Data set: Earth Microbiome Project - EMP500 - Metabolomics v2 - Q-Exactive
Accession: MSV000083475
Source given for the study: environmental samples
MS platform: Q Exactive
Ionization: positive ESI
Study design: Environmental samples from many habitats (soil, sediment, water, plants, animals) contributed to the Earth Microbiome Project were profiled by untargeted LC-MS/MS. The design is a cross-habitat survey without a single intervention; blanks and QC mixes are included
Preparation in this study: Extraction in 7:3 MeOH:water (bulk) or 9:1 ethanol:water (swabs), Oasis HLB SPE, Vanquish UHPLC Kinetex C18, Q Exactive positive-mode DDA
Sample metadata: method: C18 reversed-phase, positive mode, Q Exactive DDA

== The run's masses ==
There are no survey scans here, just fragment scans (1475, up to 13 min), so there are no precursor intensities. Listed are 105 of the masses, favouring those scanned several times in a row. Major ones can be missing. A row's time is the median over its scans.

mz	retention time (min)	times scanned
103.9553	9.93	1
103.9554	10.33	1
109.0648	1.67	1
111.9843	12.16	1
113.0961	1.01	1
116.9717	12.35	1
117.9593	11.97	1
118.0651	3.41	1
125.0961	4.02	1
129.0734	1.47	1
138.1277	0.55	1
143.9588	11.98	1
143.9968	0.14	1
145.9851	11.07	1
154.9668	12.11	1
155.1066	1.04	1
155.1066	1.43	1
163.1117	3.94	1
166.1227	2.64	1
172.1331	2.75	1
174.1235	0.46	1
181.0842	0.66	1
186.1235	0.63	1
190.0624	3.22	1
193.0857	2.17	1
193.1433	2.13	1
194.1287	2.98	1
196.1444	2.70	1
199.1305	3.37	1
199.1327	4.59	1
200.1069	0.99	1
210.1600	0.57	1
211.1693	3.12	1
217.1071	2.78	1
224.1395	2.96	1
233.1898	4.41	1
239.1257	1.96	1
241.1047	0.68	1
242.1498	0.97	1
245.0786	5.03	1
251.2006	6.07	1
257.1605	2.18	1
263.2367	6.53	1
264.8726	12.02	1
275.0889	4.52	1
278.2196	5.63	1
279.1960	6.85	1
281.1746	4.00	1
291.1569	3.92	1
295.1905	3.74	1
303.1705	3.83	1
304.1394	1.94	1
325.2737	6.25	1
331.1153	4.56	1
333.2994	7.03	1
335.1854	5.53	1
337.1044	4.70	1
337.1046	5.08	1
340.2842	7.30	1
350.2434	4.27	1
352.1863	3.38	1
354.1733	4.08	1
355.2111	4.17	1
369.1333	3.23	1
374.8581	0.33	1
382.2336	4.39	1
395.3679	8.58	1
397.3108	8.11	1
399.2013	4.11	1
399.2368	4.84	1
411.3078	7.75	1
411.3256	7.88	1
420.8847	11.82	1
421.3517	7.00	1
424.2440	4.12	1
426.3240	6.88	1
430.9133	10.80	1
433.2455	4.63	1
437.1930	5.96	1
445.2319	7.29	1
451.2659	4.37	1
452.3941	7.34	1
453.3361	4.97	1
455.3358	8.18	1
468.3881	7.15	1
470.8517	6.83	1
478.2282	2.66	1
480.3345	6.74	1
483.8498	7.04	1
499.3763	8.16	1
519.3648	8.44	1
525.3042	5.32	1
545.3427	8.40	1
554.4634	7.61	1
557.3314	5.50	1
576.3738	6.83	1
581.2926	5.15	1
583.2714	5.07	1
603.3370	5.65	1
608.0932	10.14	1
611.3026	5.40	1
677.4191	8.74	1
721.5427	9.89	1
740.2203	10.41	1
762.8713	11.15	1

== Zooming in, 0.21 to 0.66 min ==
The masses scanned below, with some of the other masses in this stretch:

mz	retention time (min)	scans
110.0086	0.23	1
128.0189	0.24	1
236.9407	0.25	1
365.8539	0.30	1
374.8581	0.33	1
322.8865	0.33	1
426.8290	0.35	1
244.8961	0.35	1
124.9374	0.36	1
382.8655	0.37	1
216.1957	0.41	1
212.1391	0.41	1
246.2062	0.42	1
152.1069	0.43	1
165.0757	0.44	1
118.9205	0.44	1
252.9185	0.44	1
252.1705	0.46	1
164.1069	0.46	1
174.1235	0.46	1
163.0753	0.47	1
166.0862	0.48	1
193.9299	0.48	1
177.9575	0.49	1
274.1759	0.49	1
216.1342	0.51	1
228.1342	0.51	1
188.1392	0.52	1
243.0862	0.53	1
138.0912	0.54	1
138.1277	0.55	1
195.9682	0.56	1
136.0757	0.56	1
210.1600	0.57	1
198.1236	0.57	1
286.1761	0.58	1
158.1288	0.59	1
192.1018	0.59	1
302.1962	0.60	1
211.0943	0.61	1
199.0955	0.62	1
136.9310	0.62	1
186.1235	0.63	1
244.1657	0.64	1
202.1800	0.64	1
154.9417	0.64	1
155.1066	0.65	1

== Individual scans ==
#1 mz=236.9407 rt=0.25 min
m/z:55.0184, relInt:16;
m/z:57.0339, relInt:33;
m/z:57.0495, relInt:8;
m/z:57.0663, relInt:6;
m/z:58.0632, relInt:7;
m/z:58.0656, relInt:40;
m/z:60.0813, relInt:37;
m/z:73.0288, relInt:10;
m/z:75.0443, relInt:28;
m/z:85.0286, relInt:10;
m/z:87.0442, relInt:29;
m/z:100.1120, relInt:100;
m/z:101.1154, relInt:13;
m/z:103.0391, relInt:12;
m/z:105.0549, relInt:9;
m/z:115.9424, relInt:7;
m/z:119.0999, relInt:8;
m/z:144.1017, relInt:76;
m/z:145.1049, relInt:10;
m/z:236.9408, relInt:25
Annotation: Not annotated.

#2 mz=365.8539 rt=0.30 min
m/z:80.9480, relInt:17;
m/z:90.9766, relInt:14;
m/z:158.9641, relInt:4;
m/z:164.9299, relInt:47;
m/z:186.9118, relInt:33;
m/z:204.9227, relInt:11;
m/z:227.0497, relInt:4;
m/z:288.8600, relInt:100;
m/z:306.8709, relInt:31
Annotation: Likely inorganic or metal-containing ion.

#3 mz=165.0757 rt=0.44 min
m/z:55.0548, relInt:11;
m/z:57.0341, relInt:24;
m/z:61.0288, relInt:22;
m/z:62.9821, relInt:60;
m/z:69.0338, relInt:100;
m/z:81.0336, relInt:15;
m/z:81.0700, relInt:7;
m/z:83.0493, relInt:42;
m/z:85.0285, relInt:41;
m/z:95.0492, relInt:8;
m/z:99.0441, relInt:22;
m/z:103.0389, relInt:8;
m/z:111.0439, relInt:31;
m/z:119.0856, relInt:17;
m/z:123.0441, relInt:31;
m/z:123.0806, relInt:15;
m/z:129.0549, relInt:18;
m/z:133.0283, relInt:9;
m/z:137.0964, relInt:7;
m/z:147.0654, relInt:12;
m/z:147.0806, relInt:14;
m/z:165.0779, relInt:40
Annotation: Ion formula C6H13O5+; adduct and structure open. Class: Organooxygen compounds.
Fragment ions:
- 147.0654: C6H11O4+ (H2O lost)
- 129.0549: C6H9O3+ (2 H2O lost)
- 111.0439: C6H7O2+ (3 H2O lost)
- 103.0389: C4H7O3+ (C2H6O2 lost)
- 99.0441: C5H7O2+
- 85.0285: C4H5O2+
- 83.0493: C5H7O+
- 81.0336: C5H5O+
- 69.0338: C4H5O+
- 61.0288: C2H5O2+
- 57.0341: C3H5O+
- 55.0548: C4H7+

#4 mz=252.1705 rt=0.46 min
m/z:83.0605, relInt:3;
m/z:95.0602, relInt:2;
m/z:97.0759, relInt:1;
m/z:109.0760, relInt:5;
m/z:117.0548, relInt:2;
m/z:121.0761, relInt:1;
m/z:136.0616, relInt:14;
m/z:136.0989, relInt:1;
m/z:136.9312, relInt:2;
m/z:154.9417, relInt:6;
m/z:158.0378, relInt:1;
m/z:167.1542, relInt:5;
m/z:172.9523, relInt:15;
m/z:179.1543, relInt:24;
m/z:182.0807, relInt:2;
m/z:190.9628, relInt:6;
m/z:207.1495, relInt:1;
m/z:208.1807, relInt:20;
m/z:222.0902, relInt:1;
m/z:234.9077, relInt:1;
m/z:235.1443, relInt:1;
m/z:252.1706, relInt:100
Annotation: Best ion formula, uncertain: C13H22N3O2+. Another ion of the same compound would help confirm this.
Fragment ions:
- 252.1706: precursor
- 235.1443: C13H19N2O2+ (NH3 lost)
- 208.1807: C12H22N3+ (CO2 lost)
- 207.1495: C12H19N2O+ (CH3NO lost)
- 179.1543: C11H19N2+ (C2H3NO2 lost)
- 167.1542: C10H19N2+ (C3H3NO2 lost)
- 121.0761: C7H9N2+
- 109.0760: C6H9N2+
- 97.0759: C5H9N2+
- 95.0602: C5H7N2+
- 83.0605: C4H7N2+

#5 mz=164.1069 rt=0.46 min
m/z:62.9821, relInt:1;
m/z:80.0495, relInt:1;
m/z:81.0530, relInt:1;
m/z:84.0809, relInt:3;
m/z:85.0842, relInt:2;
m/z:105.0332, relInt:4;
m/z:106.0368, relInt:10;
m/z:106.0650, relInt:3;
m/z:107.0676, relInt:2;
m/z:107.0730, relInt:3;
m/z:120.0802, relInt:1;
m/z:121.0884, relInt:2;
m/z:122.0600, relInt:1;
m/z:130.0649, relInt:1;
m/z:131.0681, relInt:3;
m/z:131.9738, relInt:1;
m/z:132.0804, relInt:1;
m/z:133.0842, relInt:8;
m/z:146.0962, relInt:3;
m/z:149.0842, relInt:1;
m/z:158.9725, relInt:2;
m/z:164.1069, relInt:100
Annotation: Ion formula C10H14NO+; adduct and structure open.

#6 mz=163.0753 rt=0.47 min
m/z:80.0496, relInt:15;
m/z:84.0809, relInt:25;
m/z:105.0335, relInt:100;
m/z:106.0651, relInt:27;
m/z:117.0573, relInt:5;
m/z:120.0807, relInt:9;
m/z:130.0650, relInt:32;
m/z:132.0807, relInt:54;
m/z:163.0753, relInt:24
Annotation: Fragments with one fitting formula: 106.0651 C7H8N+, 84.0809 C5H10N+.

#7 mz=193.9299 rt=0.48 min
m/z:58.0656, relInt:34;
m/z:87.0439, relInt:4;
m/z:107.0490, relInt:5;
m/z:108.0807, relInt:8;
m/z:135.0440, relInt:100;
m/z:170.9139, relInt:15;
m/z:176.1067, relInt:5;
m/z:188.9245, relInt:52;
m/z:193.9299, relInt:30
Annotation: Likely inorganic or metal-containing ion. A better scan would help confirm this.

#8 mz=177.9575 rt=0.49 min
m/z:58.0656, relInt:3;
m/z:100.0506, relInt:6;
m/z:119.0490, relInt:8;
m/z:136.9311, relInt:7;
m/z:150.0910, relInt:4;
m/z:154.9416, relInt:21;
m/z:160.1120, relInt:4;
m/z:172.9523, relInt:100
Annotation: Likely inorganic or metal-containing ion.

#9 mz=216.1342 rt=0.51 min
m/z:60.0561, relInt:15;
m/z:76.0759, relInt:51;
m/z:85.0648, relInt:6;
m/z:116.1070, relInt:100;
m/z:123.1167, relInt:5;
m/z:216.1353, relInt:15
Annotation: Ion formula C9H18N3O3+; adduct and structure open.
Fragment ions:
- 216.1353: precursor
- 116.1070: C6H14NO+
- 85.0648: C5H9O+
- 76.0759: C3H10NO+

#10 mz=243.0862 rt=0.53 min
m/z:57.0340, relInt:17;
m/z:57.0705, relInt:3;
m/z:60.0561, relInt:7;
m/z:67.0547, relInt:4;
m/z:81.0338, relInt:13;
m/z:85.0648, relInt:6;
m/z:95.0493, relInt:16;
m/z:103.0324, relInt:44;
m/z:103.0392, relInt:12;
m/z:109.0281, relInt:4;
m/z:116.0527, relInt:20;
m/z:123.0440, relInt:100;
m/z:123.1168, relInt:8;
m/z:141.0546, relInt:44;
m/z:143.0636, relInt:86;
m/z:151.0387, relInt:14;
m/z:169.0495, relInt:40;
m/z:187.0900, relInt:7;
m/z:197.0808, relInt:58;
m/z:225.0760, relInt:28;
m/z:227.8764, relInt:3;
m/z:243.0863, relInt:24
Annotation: C11H15O6+; most likely C11H14O6 as [M+H]+. No structure assigned.
Fragment ions:
- 243.0863: precursor
- 225.0760: C11H13O5+ (H2O lost)
- 197.0808: C10H13O4+ (CH2O2 lost)
- 169.0495: C8H9O4+ (C3H6O2 lost)
- 151.0387: C8H7O3+ (C3H8O3 lost)
- 141.0546: C7H9O3+
- 123.0440: C7H7O2+
- 109.0281: C6H5O2+
- 103.0392: C4H7O3+
- 95.0493: C6H7O+
- 85.0648: C5H9O+
- 81.0338: C5H5O+
- 57.0340: C3H5O+

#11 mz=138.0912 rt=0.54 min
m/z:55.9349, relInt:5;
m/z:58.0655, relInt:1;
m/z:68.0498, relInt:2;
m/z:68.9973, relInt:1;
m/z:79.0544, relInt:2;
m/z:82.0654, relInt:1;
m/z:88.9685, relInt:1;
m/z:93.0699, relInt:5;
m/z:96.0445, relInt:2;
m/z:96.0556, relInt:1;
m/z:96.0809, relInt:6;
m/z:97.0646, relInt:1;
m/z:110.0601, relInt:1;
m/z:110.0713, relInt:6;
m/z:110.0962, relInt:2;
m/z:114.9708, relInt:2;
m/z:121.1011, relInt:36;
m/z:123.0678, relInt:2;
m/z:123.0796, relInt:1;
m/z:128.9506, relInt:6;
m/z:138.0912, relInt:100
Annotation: Best ion formula, uncertain: C8H12NO+.

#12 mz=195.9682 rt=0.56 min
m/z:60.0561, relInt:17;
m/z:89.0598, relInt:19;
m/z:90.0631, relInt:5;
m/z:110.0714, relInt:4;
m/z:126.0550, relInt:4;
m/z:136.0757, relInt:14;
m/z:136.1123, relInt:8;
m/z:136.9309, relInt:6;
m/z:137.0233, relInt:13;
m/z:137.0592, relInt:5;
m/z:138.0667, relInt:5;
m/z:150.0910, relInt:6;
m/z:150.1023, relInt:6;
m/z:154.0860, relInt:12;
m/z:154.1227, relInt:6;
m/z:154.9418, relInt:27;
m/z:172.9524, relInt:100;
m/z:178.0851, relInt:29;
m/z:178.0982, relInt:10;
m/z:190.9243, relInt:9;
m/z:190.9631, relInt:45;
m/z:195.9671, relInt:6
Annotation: Likely inorganic or metal-containing ion. A better scan would help confirm this.

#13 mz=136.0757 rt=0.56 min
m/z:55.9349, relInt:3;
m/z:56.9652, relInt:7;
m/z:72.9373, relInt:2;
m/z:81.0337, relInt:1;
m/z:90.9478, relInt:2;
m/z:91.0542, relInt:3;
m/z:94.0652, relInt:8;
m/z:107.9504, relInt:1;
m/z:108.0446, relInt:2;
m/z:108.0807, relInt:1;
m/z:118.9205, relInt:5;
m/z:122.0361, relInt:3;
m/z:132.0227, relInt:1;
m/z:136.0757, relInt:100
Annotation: Ion formula C8H10NO+; adduct and structure open.

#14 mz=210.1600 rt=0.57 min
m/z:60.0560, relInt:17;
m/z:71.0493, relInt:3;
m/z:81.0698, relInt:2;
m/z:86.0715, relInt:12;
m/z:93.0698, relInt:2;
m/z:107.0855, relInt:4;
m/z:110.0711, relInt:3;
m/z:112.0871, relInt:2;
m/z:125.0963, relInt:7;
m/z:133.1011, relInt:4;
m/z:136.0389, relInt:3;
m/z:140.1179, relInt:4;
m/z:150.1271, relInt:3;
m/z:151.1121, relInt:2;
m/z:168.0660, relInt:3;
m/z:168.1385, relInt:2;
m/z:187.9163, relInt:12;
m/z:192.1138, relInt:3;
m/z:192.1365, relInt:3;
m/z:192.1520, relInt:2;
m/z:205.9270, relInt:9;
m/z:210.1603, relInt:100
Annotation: Best ion formula, uncertain: C11H20N3O+.
Fragment ions:
- 210.1603: precursor
- 168.1385: C10H18NO+ (CH2N2 lost)
- 151.1121: C10H15O+ (CH5N3 lost)
- 150.1271: C10H16N+ (CH4N2O lost)
- 140.1179: C7H14N3+ (C4H6O lost)
- 133.1011: C10H13+ (CH7N3O lost)
- 125.0963: C8H13O+ (C3H7N3 lost)
- 112.0871: C5H10N3+ (C6H10O lost)
- 110.0711: C5H8N3+
- 107.0855: C8H11+
- 93.0698: C7H9+
- 86.0715: C3H8N3+
- 81.0698: C6H9+
- 71.0493: C4H7O+

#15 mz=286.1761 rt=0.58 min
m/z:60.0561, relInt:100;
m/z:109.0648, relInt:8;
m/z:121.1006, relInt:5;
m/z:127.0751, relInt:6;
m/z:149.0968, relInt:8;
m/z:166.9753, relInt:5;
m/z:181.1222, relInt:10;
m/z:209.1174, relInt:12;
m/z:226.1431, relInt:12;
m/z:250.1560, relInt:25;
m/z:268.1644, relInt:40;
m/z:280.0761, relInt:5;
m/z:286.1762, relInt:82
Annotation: Best ion formula, uncertain: C13H24N3O4+.
Fragment ions:
- 286.1762: precursor
- 226.1431: C12H20NO3+ (CH4N2O lost)
- 209.1174: C12H17O3+ (CH7N3O lost)
- 181.1222: C11H17O2+
- 149.0968: C10H13O+
- 127.0751: C7H11O2+
- 121.1006: C9H13+
- 109.0648: C7H9O+

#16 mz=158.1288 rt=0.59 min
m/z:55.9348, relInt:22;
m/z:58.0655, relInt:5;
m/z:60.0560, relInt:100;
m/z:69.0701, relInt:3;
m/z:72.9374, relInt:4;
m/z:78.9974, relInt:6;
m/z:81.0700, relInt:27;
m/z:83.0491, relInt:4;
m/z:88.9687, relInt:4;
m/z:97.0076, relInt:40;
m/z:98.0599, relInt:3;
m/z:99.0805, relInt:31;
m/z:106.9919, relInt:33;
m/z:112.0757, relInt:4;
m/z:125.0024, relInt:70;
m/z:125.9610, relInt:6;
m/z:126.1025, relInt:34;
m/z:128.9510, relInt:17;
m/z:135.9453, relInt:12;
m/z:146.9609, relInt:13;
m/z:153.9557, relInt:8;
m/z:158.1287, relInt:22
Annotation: Best ion formula, uncertain: C7H16N3O+.

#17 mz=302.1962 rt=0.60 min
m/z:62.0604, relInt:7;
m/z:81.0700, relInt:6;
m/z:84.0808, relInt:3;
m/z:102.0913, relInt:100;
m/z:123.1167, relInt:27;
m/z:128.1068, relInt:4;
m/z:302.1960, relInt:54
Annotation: Tentatively CC1(C)CC(OC(=O)CCC(=O)O)CC(C)(C)N1CCO (C15H27NO5, [M+H]+).
Fragment ions:
- 302.1960: precursor
- 128.1068: C7H14NO+
- 123.1167: C9H15+
- 102.0913: C5H12NO+
- 81.0700: C6H9+
- 62.0604: C2H8NO+
Structure candidates for C15H27NO5 [M+H]+, most likely first:
- CC1(C)CC(OC(=O)CCC(=O)O)CC(C)(C)N1CCO (0.65)
- CC1(C)CC(O)CC(C)(C)N1CCOC(=O)CCC(=O)O (0.05)
- CCON1C(C)(C)CC(OC(=O)CCC(=O)O)CC1(C)C (0.04)
- CC(O)N1C(C)(C)CC(OC(=O)CCC(=O)O)CC1(C)C (0.03)
- none of these (0.23)

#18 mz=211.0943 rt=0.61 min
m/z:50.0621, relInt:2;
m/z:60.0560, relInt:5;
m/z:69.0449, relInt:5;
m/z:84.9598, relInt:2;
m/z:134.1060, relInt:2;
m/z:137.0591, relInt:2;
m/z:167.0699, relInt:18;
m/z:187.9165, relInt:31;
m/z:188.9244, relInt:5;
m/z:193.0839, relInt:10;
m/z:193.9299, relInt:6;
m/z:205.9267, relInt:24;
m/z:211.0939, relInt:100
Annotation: Likely inorganic or metal-containing ion. A better scan would help confirm this.

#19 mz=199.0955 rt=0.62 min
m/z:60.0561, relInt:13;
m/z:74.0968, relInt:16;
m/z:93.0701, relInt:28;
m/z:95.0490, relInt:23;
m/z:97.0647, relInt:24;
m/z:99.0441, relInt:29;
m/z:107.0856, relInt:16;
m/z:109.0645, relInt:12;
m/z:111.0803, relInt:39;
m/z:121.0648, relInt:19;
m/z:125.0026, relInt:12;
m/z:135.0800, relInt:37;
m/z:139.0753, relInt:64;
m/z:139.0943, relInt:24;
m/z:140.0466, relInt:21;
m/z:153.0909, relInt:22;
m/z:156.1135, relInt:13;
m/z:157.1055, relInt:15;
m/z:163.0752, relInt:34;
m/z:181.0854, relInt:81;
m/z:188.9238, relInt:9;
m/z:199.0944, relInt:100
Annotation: Precursor loses H2O to 181.0854, 2 H2O to 163.0752, C2H4O2 to 139.0753, CH2O2 + H2O to 135.0800. Fragments with one fitting formula: 135.0800 C9H11O+, 121.0648 C8H9O+, 111.0803 C7H11O+, 109.0645 C7H9O+, 107.0856 C8H11+, 99.0441 C5H7O2+, 97.0647 C6H9O+, 95.0490 C6H7O+, 93.0701 C7H9+.

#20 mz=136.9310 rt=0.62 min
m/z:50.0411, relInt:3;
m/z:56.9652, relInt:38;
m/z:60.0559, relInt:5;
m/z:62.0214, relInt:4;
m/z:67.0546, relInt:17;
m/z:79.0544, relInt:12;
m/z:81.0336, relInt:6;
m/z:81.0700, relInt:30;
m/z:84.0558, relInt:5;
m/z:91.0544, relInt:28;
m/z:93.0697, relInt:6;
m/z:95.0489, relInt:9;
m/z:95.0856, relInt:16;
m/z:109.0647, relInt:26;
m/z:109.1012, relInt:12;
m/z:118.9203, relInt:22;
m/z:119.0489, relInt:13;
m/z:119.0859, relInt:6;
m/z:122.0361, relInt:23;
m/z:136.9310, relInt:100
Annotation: Precursor loses H2O to 118.9203, HPO3 to 56.9652.

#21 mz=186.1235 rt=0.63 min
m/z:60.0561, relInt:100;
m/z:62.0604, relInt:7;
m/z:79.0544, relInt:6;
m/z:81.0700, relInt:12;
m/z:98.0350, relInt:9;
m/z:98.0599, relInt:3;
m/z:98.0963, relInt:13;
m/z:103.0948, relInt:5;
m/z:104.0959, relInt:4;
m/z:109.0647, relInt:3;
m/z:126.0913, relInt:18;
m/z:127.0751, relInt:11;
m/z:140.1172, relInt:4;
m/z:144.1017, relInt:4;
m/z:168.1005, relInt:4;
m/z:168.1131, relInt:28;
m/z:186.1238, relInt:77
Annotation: C8H16N3O2+; most likely C8H15N3O2 as [M+H]+. No structure assigned.
Fragment ions:
- 186.1238: precursor
- 168.1131: C8H14N3O+ (H2O lost)
- 140.1172: C7H14N3+ (CH2O2 lost)
- 127.0751: C7H11O2+ (CH5N3 lost)
- 126.0913: C7H12NO+ (CH4N2O lost)
- 98.0963: C6H12N+ (C2H4N2O2 lost)
- 98.0350: C3H4N3O+ (C5H12O lost)
- 81.0700: C6H9+
- 79.0544: C6H7+

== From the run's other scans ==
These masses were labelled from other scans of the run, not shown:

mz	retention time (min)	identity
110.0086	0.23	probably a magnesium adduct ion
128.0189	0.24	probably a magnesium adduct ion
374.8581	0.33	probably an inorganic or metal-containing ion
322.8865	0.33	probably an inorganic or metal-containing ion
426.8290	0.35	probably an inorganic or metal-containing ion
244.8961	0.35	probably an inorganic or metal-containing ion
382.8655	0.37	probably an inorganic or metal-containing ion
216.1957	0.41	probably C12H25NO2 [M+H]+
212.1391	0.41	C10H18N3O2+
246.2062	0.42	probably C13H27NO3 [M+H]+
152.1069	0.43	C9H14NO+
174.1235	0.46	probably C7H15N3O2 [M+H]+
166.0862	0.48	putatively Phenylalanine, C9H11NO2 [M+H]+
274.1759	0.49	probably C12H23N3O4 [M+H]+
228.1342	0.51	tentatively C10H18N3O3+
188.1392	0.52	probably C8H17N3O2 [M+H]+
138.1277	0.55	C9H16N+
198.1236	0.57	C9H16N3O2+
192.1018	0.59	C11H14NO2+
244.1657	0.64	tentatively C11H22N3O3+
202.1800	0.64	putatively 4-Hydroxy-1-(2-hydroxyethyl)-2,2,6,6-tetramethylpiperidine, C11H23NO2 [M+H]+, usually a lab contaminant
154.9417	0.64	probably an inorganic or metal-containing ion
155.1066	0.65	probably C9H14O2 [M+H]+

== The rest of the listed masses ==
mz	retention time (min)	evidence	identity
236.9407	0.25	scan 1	no label
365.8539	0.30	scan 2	probably an inorganic or metal-containing ion
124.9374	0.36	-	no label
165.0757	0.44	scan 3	C6H13O5+
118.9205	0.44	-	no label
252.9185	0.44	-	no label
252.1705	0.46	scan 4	tentatively C13H22N3O2+
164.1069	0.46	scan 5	probably C10H14NO+
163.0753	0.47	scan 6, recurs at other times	no label (perhaps background, or a peak's tail)
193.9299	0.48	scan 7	probably an inorganic or metal-containing ion
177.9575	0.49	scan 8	probably an inorganic or metal-containing ion
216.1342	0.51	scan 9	C9H18N3O3+
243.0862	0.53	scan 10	probably C11H14O6 [M+H]+
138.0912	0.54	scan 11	tentatively C8H12NO+
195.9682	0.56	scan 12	probably an inorganic or metal-containing ion
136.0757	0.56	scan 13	probably C8H10NO+
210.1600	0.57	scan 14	tentatively C11H20N3O+
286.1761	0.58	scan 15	tentatively C13H24N3O4+
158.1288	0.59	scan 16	tentatively C7H16N3O+
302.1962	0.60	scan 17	tentatively CC1(C)CC(OC(=O)CCC(=O)O)CC(C)(C)N1CCO, C15H27NO5 [M+H]+, usually a lab contaminant
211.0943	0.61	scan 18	probably an inorganic or metal-containing ion
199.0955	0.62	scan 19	no label
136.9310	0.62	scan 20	no label
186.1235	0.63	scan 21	probably C8H15N3O2 [M+H]+